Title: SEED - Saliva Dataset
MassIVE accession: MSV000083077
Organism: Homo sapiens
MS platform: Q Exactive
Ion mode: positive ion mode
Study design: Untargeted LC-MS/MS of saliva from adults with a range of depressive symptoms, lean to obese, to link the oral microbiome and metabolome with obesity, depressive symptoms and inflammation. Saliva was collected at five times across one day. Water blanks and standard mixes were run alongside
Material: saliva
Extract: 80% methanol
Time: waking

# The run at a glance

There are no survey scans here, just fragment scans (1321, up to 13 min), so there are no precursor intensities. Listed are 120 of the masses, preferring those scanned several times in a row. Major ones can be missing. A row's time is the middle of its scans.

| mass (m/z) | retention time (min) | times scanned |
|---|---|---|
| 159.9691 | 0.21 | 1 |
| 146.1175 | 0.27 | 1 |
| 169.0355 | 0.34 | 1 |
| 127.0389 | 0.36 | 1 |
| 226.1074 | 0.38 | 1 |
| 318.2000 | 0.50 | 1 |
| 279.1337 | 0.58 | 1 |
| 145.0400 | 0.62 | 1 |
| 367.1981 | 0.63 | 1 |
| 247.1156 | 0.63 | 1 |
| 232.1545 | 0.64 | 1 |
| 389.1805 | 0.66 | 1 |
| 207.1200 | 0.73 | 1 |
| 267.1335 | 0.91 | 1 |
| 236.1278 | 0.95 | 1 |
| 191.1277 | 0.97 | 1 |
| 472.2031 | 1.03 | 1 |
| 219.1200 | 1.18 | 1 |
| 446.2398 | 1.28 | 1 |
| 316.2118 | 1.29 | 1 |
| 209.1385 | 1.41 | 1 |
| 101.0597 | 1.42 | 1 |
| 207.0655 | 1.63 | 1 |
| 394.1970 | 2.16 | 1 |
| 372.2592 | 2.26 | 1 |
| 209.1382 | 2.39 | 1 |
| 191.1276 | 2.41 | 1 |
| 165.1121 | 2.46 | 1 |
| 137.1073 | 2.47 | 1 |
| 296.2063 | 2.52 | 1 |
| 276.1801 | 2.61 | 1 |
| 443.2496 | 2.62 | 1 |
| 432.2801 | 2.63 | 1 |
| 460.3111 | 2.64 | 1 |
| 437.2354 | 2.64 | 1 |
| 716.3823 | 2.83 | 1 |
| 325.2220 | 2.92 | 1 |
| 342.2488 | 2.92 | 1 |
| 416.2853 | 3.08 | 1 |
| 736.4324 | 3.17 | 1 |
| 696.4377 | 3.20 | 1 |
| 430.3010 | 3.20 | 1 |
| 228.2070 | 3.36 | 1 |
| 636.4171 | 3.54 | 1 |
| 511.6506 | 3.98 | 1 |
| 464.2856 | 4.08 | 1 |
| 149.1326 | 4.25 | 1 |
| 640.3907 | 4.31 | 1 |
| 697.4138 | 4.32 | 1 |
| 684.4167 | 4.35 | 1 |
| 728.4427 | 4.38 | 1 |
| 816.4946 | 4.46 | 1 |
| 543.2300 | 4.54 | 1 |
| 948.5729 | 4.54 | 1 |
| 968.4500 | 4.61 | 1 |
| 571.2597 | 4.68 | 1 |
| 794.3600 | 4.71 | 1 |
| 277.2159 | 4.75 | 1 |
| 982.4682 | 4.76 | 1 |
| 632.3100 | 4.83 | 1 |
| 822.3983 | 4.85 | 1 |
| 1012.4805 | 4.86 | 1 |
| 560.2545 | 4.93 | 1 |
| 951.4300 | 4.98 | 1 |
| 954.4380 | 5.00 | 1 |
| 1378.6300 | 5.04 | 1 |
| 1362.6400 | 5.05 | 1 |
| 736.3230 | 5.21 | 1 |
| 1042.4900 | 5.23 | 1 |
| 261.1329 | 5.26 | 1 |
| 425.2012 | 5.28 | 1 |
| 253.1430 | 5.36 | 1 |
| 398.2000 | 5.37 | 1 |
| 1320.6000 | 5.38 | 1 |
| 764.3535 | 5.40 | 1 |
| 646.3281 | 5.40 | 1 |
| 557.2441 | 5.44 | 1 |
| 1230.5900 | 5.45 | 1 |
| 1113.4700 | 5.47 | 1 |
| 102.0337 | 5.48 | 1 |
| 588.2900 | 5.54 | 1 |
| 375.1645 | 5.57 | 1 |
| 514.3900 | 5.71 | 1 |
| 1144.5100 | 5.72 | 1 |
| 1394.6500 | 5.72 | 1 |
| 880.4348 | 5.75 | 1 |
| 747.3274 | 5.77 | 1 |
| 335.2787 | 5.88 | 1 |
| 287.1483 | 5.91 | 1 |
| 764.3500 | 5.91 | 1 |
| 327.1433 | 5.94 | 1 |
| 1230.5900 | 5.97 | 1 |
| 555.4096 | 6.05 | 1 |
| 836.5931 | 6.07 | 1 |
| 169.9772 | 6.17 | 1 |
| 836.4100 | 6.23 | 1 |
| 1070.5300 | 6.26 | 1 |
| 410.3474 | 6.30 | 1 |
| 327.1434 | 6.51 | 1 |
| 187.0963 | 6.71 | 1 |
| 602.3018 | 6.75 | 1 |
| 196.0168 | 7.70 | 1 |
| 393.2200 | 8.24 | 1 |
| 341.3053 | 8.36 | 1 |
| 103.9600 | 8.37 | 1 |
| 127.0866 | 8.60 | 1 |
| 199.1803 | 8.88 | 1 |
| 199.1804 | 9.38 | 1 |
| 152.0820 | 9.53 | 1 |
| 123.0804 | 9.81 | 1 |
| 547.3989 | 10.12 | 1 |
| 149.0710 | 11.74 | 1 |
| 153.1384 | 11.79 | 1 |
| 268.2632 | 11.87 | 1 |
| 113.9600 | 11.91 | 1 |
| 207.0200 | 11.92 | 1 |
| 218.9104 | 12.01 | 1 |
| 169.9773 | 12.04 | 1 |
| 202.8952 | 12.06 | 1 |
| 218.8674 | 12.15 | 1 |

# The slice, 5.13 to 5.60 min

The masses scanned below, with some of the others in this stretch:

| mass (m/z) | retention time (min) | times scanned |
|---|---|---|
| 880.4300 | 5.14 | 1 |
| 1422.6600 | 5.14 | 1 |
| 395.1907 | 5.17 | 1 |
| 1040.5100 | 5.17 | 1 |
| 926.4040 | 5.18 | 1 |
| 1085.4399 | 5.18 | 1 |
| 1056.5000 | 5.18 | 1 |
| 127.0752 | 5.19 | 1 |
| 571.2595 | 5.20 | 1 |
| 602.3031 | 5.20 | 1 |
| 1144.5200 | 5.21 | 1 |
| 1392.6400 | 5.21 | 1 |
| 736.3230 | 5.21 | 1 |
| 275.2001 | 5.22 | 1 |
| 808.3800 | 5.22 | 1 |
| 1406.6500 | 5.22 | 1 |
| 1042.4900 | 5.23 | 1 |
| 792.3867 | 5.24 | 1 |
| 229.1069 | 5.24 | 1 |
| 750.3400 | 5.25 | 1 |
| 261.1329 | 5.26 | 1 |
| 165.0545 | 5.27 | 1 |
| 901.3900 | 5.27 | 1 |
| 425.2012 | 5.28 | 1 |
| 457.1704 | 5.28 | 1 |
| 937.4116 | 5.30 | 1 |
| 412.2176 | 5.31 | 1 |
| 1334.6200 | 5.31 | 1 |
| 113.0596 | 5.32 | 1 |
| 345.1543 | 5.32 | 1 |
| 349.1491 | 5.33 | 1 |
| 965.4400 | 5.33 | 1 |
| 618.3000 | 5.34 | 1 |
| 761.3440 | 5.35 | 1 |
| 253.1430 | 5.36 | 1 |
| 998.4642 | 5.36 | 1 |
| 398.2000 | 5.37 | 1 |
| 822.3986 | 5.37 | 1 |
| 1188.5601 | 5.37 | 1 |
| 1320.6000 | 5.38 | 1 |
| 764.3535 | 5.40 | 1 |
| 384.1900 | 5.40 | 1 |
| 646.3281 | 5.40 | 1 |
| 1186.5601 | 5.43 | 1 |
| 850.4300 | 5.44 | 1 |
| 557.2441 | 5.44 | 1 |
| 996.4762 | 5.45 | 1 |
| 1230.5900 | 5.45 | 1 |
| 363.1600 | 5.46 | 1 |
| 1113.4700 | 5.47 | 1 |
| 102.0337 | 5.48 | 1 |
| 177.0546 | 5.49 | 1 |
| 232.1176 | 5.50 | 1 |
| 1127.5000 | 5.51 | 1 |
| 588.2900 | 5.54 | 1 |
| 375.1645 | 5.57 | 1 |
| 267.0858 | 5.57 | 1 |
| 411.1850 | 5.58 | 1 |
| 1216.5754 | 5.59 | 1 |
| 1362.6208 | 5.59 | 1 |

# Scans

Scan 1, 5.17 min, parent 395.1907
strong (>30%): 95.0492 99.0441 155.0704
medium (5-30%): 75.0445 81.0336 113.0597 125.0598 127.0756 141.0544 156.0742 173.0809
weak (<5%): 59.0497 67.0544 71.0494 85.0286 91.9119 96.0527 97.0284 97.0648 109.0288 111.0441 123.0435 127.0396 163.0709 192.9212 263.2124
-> Likely formula C17H30O10 ([M+H]+, ion C17H31O10+). Confidence 0.80.
Fragment ions: 71.0494: C4H7O+ | 75.0445: C3H7O2+ | 81.0336: C5H5O+ | 85.0286: C4H5O2+ | 95.0492: C6H7O+ | 99.0441: C5H7O2+ | 109.0288: C6H5O2+ | 111.0441: C6H7O2+ | 113.0597: C6H9O2+ | 125.0598: C7H9O2+ | 127.0756: C7H11O2+ | 141.0544: C7H9O3+ | 155.0704: C8H11O3+ | 173.0809: C8H13O4+
Structure candidates for C17H30O10 [M+H]+, most likely first: COCC1OC(OC2C3COC(O3)C(OC)C2OC)C(OC)C(OC)C1O (in silico) 0.10 | COCC1OC(OC2C3COC(O3)C(O)C2OC)C(OC)C(OC)C1OC (in silico) 0.03 | COCC1OC(OC2C=C(OC)C(O)OC2CO)C(OC)C(OC)C1OC 0.03 | COCC1OC(OC2C3COC(O3)C(OC)C2OC)C(O)C(OC)C1OC (in silico) 0.03 | not listed 0.81

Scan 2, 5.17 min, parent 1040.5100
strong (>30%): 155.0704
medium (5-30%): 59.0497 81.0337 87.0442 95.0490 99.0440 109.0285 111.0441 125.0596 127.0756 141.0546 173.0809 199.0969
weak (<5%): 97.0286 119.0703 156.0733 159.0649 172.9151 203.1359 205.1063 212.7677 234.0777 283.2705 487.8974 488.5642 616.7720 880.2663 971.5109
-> Low-mass fragments fit 155.0704 C8H11O3+, 141.0546 C7H9O3+, 127.0756 C7H11O2+, 125.0596 C7H9O2+, 111.0441 C6H7O2+, 109.0285 C6H5O2+, 99.0440 C5H7O2+, 95.0490 C6H7O+, 87.0442 C4H7O2+, 81.0337 C5H5O+, 59.0497 C3H7O+.

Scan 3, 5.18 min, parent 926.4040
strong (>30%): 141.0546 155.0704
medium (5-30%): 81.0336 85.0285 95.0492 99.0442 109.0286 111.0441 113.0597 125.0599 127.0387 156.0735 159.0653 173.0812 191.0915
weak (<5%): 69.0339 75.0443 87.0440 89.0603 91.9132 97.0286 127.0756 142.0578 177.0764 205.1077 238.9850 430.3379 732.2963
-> Low-mass fragments fit 159.0653 C7H11O4+, 155.0704 C8H11O3+, 141.0546 C7H9O3+, 125.0599 C7H9O2+, 113.0597 C6H9O2+, 111.0441 C6H7O2+, 109.0286 C6H5O2+, 99.0442 C5H7O2+, 95.0492 C6H7O+, 85.0285 C4H5O2+, 81.0336 C5H5O+.

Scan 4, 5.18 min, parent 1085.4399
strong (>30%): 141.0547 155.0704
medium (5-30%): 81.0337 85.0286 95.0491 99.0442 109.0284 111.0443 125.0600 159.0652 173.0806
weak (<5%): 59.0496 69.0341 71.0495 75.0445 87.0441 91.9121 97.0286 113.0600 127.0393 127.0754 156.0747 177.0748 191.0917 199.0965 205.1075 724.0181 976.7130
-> Low-mass fragments fit 155.0704 C8H11O3+, 141.0547 C7H9O3+, 125.0600 C7H9O2+, 111.0443 C6H7O2+, 109.0284 C6H5O2+, 99.0442 C5H7O2+, 95.0491 C6H7O+, 85.0286 C4H5O2+, 81.0337 C5H5O+.

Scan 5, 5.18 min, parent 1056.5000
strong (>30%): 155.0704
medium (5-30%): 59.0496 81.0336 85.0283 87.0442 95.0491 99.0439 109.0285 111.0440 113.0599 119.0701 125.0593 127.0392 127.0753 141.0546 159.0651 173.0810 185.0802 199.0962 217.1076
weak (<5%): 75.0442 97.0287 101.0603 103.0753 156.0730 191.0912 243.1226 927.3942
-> Low-mass fragments fit 155.0704 C8H11O3+, 141.0546 C7H9O3+, 127.0753 C7H11O2+, 127.0392 C6H7O3+, 119.0701 C5H11O3+, 113.0599 C6H9O2+, 111.0440 C6H7O2+, 109.0285 C6H5O2+, 99.0439 C5H7O2+, 95.0491 C6H7O+, 87.0442 C4H7O2+, 85.0283 C4H5O2+, 81.0336 C5H5O+, 59.0496 C3H7O+.

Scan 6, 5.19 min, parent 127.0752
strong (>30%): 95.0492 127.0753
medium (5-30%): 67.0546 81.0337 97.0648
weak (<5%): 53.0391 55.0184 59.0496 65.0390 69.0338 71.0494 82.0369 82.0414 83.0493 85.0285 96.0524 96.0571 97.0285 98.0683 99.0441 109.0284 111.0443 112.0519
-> Likely formula C7H10O2 ([M+H]+, ion C7H11O2+). Confidence 0.74.
Fragment ions: 65.0390: C5H5+ loss of C2H6O2 | 67.0546: C5H7+ loss of C2H4O2 | 69.0338: C4H5O+ loss of C3H6O | 71.0494: C4H7O+ loss of C3H4O | 81.0337: C5H5O+ loss of C2H6O | 95.0492: C6H7O+ loss of CH4O | 97.0648: C6H9O+ loss of CH2O | 127.0753: C7H11O2+ (precursor)

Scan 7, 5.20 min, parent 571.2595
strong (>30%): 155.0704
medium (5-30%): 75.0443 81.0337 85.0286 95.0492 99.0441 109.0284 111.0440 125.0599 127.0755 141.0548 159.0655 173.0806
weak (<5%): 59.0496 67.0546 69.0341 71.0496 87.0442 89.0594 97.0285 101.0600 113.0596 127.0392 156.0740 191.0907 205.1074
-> Tentative composition C24H43O15+. Confidence 0.82.
Fragment ions: 71.0496: C4H7O+ | 75.0443: C3H7O2+ | 81.0337: C5H5O+ | 85.0286: C4H5O2+ | 95.0492: C6H7O+ | 99.0441: C5H7O2+ | 109.0284: C6H5O2+ | 111.0440: C6H7O2+ | 113.0596: C6H9O2+ | 125.0599: C7H9O2+ | 127.0392: C6H7O3+ | 127.0755: C7H11O2+ | 141.0548: C7H9O3+ | 155.0704: C8H11O3+ | 159.0655: C7H11O4+ | 173.0806: C8H13O4+

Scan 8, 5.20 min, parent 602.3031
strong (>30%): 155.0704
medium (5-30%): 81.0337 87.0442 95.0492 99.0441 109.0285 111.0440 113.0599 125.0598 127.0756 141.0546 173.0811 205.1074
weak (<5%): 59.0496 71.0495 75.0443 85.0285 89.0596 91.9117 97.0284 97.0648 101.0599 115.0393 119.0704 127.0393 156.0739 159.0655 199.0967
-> Likely formula C25H44O15 ([M+NH4]+, ion C25H48NO15+). Confidence 0.88.
Fragment ions: 59.0496: C3H7O+ | 75.0443: C3H7O2+ | 81.0337: C5H5O+ | 87.0442: C4H7O2+ | 95.0492: C6H7O+ | 97.0284: C5H5O2+ | 99.0441: C5H7O2+ | 109.0285: C6H5O2+ | 111.0440: C6H7O2+ | 113.0599: C6H9O2+ | 119.0704: C5H11O3+ | 125.0598: C7H9O2+ | 127.0756: C7H11O2+ | 141.0546: C7H9O3+ | 155.0704: C8H11O3+ | 173.0811: C8H13O4+ | 205.1074: C9H17O5+

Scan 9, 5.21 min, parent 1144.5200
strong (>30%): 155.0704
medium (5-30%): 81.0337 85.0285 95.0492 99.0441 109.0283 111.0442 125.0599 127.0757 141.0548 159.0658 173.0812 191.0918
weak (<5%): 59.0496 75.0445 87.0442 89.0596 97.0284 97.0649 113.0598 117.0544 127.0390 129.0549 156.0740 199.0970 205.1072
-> Low-mass fragments fit 155.0704 C8H11O3+, 141.0548 C7H9O3+, 127.0757 C7H11O2+, 125.0599 C7H9O2+, 111.0442 C6H7O2+, 109.0283 C6H5O2+, 99.0441 C5H7O2+, 95.0492 C6H7O+, 85.0285 C4H5O2+, 81.0337 C5H5O+.

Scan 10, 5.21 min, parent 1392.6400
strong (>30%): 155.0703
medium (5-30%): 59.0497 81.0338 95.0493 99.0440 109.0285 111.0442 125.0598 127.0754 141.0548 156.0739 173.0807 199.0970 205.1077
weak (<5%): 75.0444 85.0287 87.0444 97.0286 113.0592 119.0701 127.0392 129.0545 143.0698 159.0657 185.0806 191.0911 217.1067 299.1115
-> Low-mass fragments fit 155.0703 C8H11O3+, 141.0548 C7H9O3+, 127.0754 C7H11O2+, 125.0598 C7H9O2+, 111.0442 C6H7O2+, 109.0285 C6H5O2+, 99.0440 C5H7O2+, 95.0493 C6H7O+, 81.0338 C5H5O+, 59.0497 C3H7O+.

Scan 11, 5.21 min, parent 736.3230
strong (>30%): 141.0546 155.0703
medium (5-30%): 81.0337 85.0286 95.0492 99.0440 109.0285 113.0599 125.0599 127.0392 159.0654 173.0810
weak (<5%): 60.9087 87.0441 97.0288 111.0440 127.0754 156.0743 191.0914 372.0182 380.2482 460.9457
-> Low-mass fragments fit 159.0654 C7H11O4+, 155.0703 C8H11O3+, 141.0546 C7H9O3+, 127.0392 C6H7O3+, 125.0599 C7H9O2+, 113.0599 C6H9O2+, 109.0285 C6H5O2+, 99.0440 C5H7O2+, 95.0492 C6H7O+, 85.0286 C4H5O2+, 81.0337 C5H5O+.

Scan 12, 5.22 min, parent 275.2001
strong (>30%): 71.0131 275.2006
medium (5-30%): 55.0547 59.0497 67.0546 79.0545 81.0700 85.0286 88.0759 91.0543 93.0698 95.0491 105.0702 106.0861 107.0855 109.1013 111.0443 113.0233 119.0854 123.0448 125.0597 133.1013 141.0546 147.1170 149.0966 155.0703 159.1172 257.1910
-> Low-mass fragments fit 159.1172 C12H15+, 149.0966 C10H13O+, 147.1170 C11H15+, 133.1013 C10H13+, 125.0597 C7H9O2+, 123.0448 C7H7O2+, 119.0854 C9H11+, 111.0443 C6H7O2+, 109.1013 C8H13+, 107.0855 C8H11+, 105.0702 C8H9+, 95.0491 C6H7O+, 93.0698 C7H9+, 91.0543 C7H7+, 85.0286 C4H5O2+, 81.0700 C6H9+, 79.0545 C6H7+, 71.0131 C3H3O2+, 67.0546 C5H7+, 59.0497 C3H7O+, 55.0547 C4H7+. Possible markers: 91.0543 (benzyl or tropylium).

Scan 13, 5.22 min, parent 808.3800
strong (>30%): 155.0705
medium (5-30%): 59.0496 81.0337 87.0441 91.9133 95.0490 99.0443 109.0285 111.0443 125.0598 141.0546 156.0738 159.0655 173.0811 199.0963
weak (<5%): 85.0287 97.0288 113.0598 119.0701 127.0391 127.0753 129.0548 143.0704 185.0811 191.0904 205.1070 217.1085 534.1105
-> Low-mass fragments fit 159.0655 C7H11O4+, 155.0705 C8H11O3+, 141.0546 C7H9O3+, 125.0598 C7H9O2+, 111.0443 C6H7O2+, 109.0285 C6H5O2+, 99.0443 C5H7O2+, 95.0490 C6H7O+, 87.0441 C4H7O2+, 81.0337 C5H5O+, 59.0496 C3H7O+.

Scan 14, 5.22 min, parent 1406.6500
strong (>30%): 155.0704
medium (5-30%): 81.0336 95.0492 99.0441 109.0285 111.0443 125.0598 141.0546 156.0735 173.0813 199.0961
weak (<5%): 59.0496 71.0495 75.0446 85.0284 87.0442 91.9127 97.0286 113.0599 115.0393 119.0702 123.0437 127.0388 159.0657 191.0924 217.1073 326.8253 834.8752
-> Low-mass fragments fit 155.0704 C8H11O3+, 141.0546 C7H9O3+, 125.0598 C7H9O2+, 111.0443 C6H7O2+, 109.0285 C6H5O2+, 99.0441 C5H7O2+, 95.0492 C6H7O+, 81.0336 C5H5O+.

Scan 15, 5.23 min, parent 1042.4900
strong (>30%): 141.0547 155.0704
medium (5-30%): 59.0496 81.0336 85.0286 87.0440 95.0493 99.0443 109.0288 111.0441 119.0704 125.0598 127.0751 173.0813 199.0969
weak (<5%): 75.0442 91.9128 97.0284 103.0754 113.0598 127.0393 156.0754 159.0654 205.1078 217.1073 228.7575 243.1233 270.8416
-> Low-mass fragments fit 155.0704 C8H11O3+, 141.0547 C7H9O3+, 125.0598 C7H9O2+, 119.0704 C5H11O3+, 111.0441 C6H7O2+, 109.0288 C6H5O2+, 99.0443 C5H7O2+, 95.0493 C6H7O+, 87.0440 C4H7O2+, 85.0286 C4H5O2+, 81.0336 C5H5O+, 59.0496 C3H7O+.

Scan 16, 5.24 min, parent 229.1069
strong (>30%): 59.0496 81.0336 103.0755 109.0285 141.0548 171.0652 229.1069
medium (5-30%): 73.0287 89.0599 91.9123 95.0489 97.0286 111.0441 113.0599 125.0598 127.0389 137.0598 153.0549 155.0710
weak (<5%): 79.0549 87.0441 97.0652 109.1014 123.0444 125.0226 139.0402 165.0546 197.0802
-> Ion formula C11H17O5+; adduct and structure open. Confidence 0.96.
Fragment ions: 59.0496: C3H7O+ | 73.0287: C3H5O2+ | 81.0336: C5H5O+ | 87.0441: C4H7O2+ | 89.0599: C4H9O2+ | 95.0489: C6H7O+ | 97.0286: C5H5O2+ | 97.0652: C6H9O+ | 103.0755: C5H11O2+ | 109.0285: C6H5O2+ | 111.0441: C6H7O2+ | 113.0599: C6H9O2+ | 123.0444: C7H7O2+ | 125.0598: C7H9O2+ | 127.0389: C6H7O3+ | 137.0598: C8H9O2+ loss of C3H8O3 | 141.0548: C7H9O3+ loss of C4H8O2 | 153.0549: C8H9O3+ loss of C3H8O2 | 155.0710: C8H11O3+ loss of C3H6O2 | 165.0546: C9H9O3+ | 171.0652: C8H11O4+ loss of C3H6O | 229.1069: C11H17O5+ (precursor)

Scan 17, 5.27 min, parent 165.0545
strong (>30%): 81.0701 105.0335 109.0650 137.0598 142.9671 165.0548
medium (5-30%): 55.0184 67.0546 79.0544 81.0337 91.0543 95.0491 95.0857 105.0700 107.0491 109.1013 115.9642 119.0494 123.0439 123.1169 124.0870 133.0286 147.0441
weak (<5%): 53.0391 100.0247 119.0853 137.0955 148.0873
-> Ion formula C9H9O3+; adduct and structure open. Confidence 0.99.
Fragment ions: 53.0391: C4H5+ | 55.0184: C3H3O+ | 67.0546: C5H7+ loss of C4H2O3 | 79.0544: C6H7+ loss of C3H2O3 | 81.0337: C5H5O+ loss of C4H4O2 | 81.0701: C6H9+ loss of C3O3 | 91.0543: C7H7+ loss of C2H2O3 | 95.0491: C6H7O+ loss of C3H2O2 | 105.0335: C7H5O+ loss of C2H4O2 | 107.0491: C7H7O+ loss of C2H2O2 | 109.0650: C7H9O+ loss of C2O2 | 119.0494: C8H7O+ loss of CH2O2 | 123.0439: C7H7O2+ loss of C2H2O | 133.0286: C8H5O2+ loss of CH4O | 137.0598: C8H9O2+ loss of CO | 147.0441: C9H7O2+ loss of H2O | 165.0548: C9H9O3+ (precursor)

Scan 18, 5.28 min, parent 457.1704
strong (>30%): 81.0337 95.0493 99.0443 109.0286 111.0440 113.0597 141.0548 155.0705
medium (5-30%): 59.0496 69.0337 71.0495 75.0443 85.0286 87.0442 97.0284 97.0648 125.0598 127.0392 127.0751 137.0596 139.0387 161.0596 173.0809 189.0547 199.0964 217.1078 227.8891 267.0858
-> Tentative composition C21H29O11+. Confidence 0.76.
Fragment ions: 59.0496: C3H7O+ | 69.0337: C4H5O+ | 71.0495: C4H7O+ | 75.0443: C3H7O2+ | 81.0337: C5H5O+ | 85.0286: C4H5O2+ | 87.0442: C4H7O2+ | 95.0493: C6H7O+ | 97.0284: C5H5O2+ | 97.0648: C6H9O+ | 99.0443: C5H7O2+ | 109.0286: C6H5O2+ | 111.0440: C6H7O2+ | 113.0597: C6H9O2+ | 125.0598: C7H9O2+ | 127.0392: C6H7O3+ | 127.0751: C7H11O2+ | 137.0596: C8H9O2+ | 139.0387: C7H7O3+ | 141.0548: C7H9O3+ | 155.0705: C8H11O3+ | 161.0596: C10H9O2+ | 173.0809: C8H13O4+ | 189.0547: C11H9O3+ | 199.0964: C10H15O4+ | 217.1078: C10H17O5+ | 267.0858: C13H15O6+

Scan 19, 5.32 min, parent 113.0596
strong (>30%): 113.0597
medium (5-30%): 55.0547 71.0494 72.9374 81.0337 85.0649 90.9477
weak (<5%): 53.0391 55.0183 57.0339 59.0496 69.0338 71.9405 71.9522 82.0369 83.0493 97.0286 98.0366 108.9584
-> Likely formula C6H8O2 ([M+H]+, ion C6H9O2+). Confidence 0.97.
Fragment ions: 53.0391: C4H5+ loss of C2H4O2 | 55.0183: C3H3O+ loss of C3H6O | 55.0547: C4H7+ loss of C2H2O2 | 69.0338: C4H5O+ loss of C2H4O | 71.0494: C4H7O+ loss of C2H2O | 81.0337: C5H5O+ loss of CH4O | 85.0649: C5H9O+ loss of CO | 97.0286: C5H5O2+ loss of CH4 | 113.0597: C6H9O2+ (precursor)
Structure candidates for C6H8O2 [M+H]+, most likely first: 2-(Methoxymethyl)furan, COCc1ccco1 0.08 | 4-methoxy-4H-pyran, COC1C=COC=C1 0.04 | 3-methoxy-2-methylfuran, COc1ccoc1C 0.03 | not listed 0.85

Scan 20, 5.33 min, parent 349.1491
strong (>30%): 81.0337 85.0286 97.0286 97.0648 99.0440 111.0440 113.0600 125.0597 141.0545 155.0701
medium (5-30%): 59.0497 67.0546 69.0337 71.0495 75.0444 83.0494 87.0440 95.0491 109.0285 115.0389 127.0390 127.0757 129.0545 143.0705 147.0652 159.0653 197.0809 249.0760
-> Ion formula C15H25O9+; adduct and structure open. Confidence 1.00.
Fragment ions: 59.0497: C3H7O+ | 67.0546: C5H7+ | 69.0337: C4H5O+ | 71.0495: C4H7O+ | 75.0444: C3H7O2+ | 81.0337: C5H5O+ | 83.0494: C5H7O+ | 85.0286: C4H5O2+ | 87.0440: C4H7O2+ | 95.0491: C6H7O+ | 97.0286: C5H5O2+ | 97.0648: C6H9O+ | 99.0440: C5H7O2+ | 109.0285: C6H5O2+ | 111.0440: C6H7O2+ | 113.0600: C6H9O2+ | 115.0389: C5H7O3+ | 125.0597: C7H9O2+ | 127.0390: C6H7O3+ | 127.0757: C7H11O2+ | 129.0545: C6H9O3+ | 141.0545: C7H9O3+ | 143.0705: C7H11O3+ | 147.0652: C6H11O4+ | 155.0701: C8H11O3+ | 159.0653: C7H11O4+ | 197.0809: C10H13O4+ | 249.0760: C13H13O5+

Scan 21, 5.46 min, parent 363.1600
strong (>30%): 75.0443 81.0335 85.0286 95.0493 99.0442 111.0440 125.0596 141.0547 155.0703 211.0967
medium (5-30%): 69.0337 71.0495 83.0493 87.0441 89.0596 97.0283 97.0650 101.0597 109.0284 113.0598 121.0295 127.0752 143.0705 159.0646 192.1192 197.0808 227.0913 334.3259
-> Formula candidates: C23H23O4+ 0.40. Low-mass fragments fit 155.0703 C8H11O3+, 143.0705 C7H11O3+, 141.0547 C7H9O3+, 127.0752 C7H11O2+, 125.0596 C7H9O2+, 113.0598 C6H9O2+, 111.0440 C6H7O2+, 109.0284 C6H5O2+, 101.0597 C5H9O2+, 99.0442 C5H7O2+, 97.0650 C6H9O+, 97.0283 C5H5O2+, 95.0493 C6H7O+, 89.0596 C4H9O2+, 87.0441 C4H7O2+, 85.0286 C4H5O2+, 83.0493 C5H7O+, 81.0335 C5H5O+, 75.0443 C3H7O2+, 71.0495 C4H7O+, 69.0337 C4H5O+.

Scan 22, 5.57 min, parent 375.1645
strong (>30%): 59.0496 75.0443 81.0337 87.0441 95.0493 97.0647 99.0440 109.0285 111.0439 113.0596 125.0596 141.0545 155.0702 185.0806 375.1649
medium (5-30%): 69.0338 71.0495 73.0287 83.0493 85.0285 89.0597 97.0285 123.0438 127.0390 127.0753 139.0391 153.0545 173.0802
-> Tentative composition C17H27O9+. Confidence 0.90.
Fragment ions: 59.0496: C3H7O+ | 69.0338: C4H5O+ | 71.0495: C4H7O+ | 73.0287: C3H5O2+ | 75.0443: C3H7O2+ | 81.0337: C5H5O+ | 83.0493: C5H7O+ | 85.0285: C4H5O2+ | 87.0441: C4H7O2+ | 89.0597: C4H9O2+ | 95.0493: C6H7O+ | 97.0285: C5H5O2+ | 97.0647: C6H9O+ | 99.0440: C5H7O2+ | 109.0285: C6H5O2+ | 111.0439: C6H7O2+ | 113.0596: C6H9O2+ | 123.0438: C7H7O2+ | 125.0596: C7H9O2+ | 127.0390: C6H7O3+ | 127.0753: C7H11O2+ | 139.0391: C7H7O3+ | 141.0545: C7H9O3+ | 153.0545: C8H9O3+ | 155.0702: C8H11O3+ | 173.0802: C8H13O4+ | 185.0806: C9H13O4+ | 375.1649: C17H27O9+ (precursor)

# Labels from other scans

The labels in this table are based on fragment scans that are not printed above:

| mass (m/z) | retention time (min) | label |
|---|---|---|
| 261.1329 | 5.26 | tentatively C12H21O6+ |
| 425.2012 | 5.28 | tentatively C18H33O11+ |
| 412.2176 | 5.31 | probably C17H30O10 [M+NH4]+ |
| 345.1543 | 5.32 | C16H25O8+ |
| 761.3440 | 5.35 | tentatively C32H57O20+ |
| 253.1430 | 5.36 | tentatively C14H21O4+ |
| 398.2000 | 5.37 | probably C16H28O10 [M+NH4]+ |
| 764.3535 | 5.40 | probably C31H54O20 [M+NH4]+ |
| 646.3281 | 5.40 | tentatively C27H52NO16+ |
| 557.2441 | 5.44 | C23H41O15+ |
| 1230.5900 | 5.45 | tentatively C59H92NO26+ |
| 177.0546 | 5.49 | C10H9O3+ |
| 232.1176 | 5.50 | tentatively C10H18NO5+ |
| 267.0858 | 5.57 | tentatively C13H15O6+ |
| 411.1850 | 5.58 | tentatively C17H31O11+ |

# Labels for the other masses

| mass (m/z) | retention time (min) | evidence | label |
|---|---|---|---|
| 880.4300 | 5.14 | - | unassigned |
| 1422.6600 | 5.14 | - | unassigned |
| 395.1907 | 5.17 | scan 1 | probably C17H30O10 [M+H]+ |
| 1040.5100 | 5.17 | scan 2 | unassigned |
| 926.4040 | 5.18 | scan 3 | unassigned |
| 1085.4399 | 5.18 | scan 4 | unassigned |
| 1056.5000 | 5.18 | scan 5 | unassigned |
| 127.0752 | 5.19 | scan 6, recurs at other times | probably C7H10O2 [M+H]+ (perhaps background, or a peak's tail) |
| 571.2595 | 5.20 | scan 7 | tentatively C24H43O15+ |
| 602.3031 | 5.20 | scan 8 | probably C25H44O15 [M+NH4]+ |
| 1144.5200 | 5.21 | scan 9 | unassigned |
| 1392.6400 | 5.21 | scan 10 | unassigned |
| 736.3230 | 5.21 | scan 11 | unassigned |
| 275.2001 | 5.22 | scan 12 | unassigned |
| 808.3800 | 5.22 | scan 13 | unassigned |
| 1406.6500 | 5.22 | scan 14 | unassigned |
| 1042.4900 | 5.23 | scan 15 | unassigned |
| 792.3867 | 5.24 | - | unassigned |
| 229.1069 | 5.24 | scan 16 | C11H17O5+ |
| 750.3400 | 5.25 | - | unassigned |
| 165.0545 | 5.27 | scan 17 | C9H9O3+ |
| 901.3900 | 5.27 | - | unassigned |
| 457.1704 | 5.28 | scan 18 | tentatively C21H29O11+ |
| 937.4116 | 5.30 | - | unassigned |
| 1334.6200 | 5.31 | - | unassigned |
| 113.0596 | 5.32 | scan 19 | probably C6H8O2 [M+H]+ |
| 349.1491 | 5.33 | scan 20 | C15H25O9+ |
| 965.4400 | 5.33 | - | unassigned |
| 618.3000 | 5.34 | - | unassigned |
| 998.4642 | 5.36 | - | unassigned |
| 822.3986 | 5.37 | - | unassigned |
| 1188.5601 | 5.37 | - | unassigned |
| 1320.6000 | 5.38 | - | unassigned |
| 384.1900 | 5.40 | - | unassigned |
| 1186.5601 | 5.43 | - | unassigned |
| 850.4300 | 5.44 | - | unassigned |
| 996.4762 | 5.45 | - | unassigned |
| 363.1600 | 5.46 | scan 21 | unassigned |
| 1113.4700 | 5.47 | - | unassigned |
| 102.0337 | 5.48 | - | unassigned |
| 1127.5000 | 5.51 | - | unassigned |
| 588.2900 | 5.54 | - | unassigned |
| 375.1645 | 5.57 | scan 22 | tentatively C17H27O9+ |
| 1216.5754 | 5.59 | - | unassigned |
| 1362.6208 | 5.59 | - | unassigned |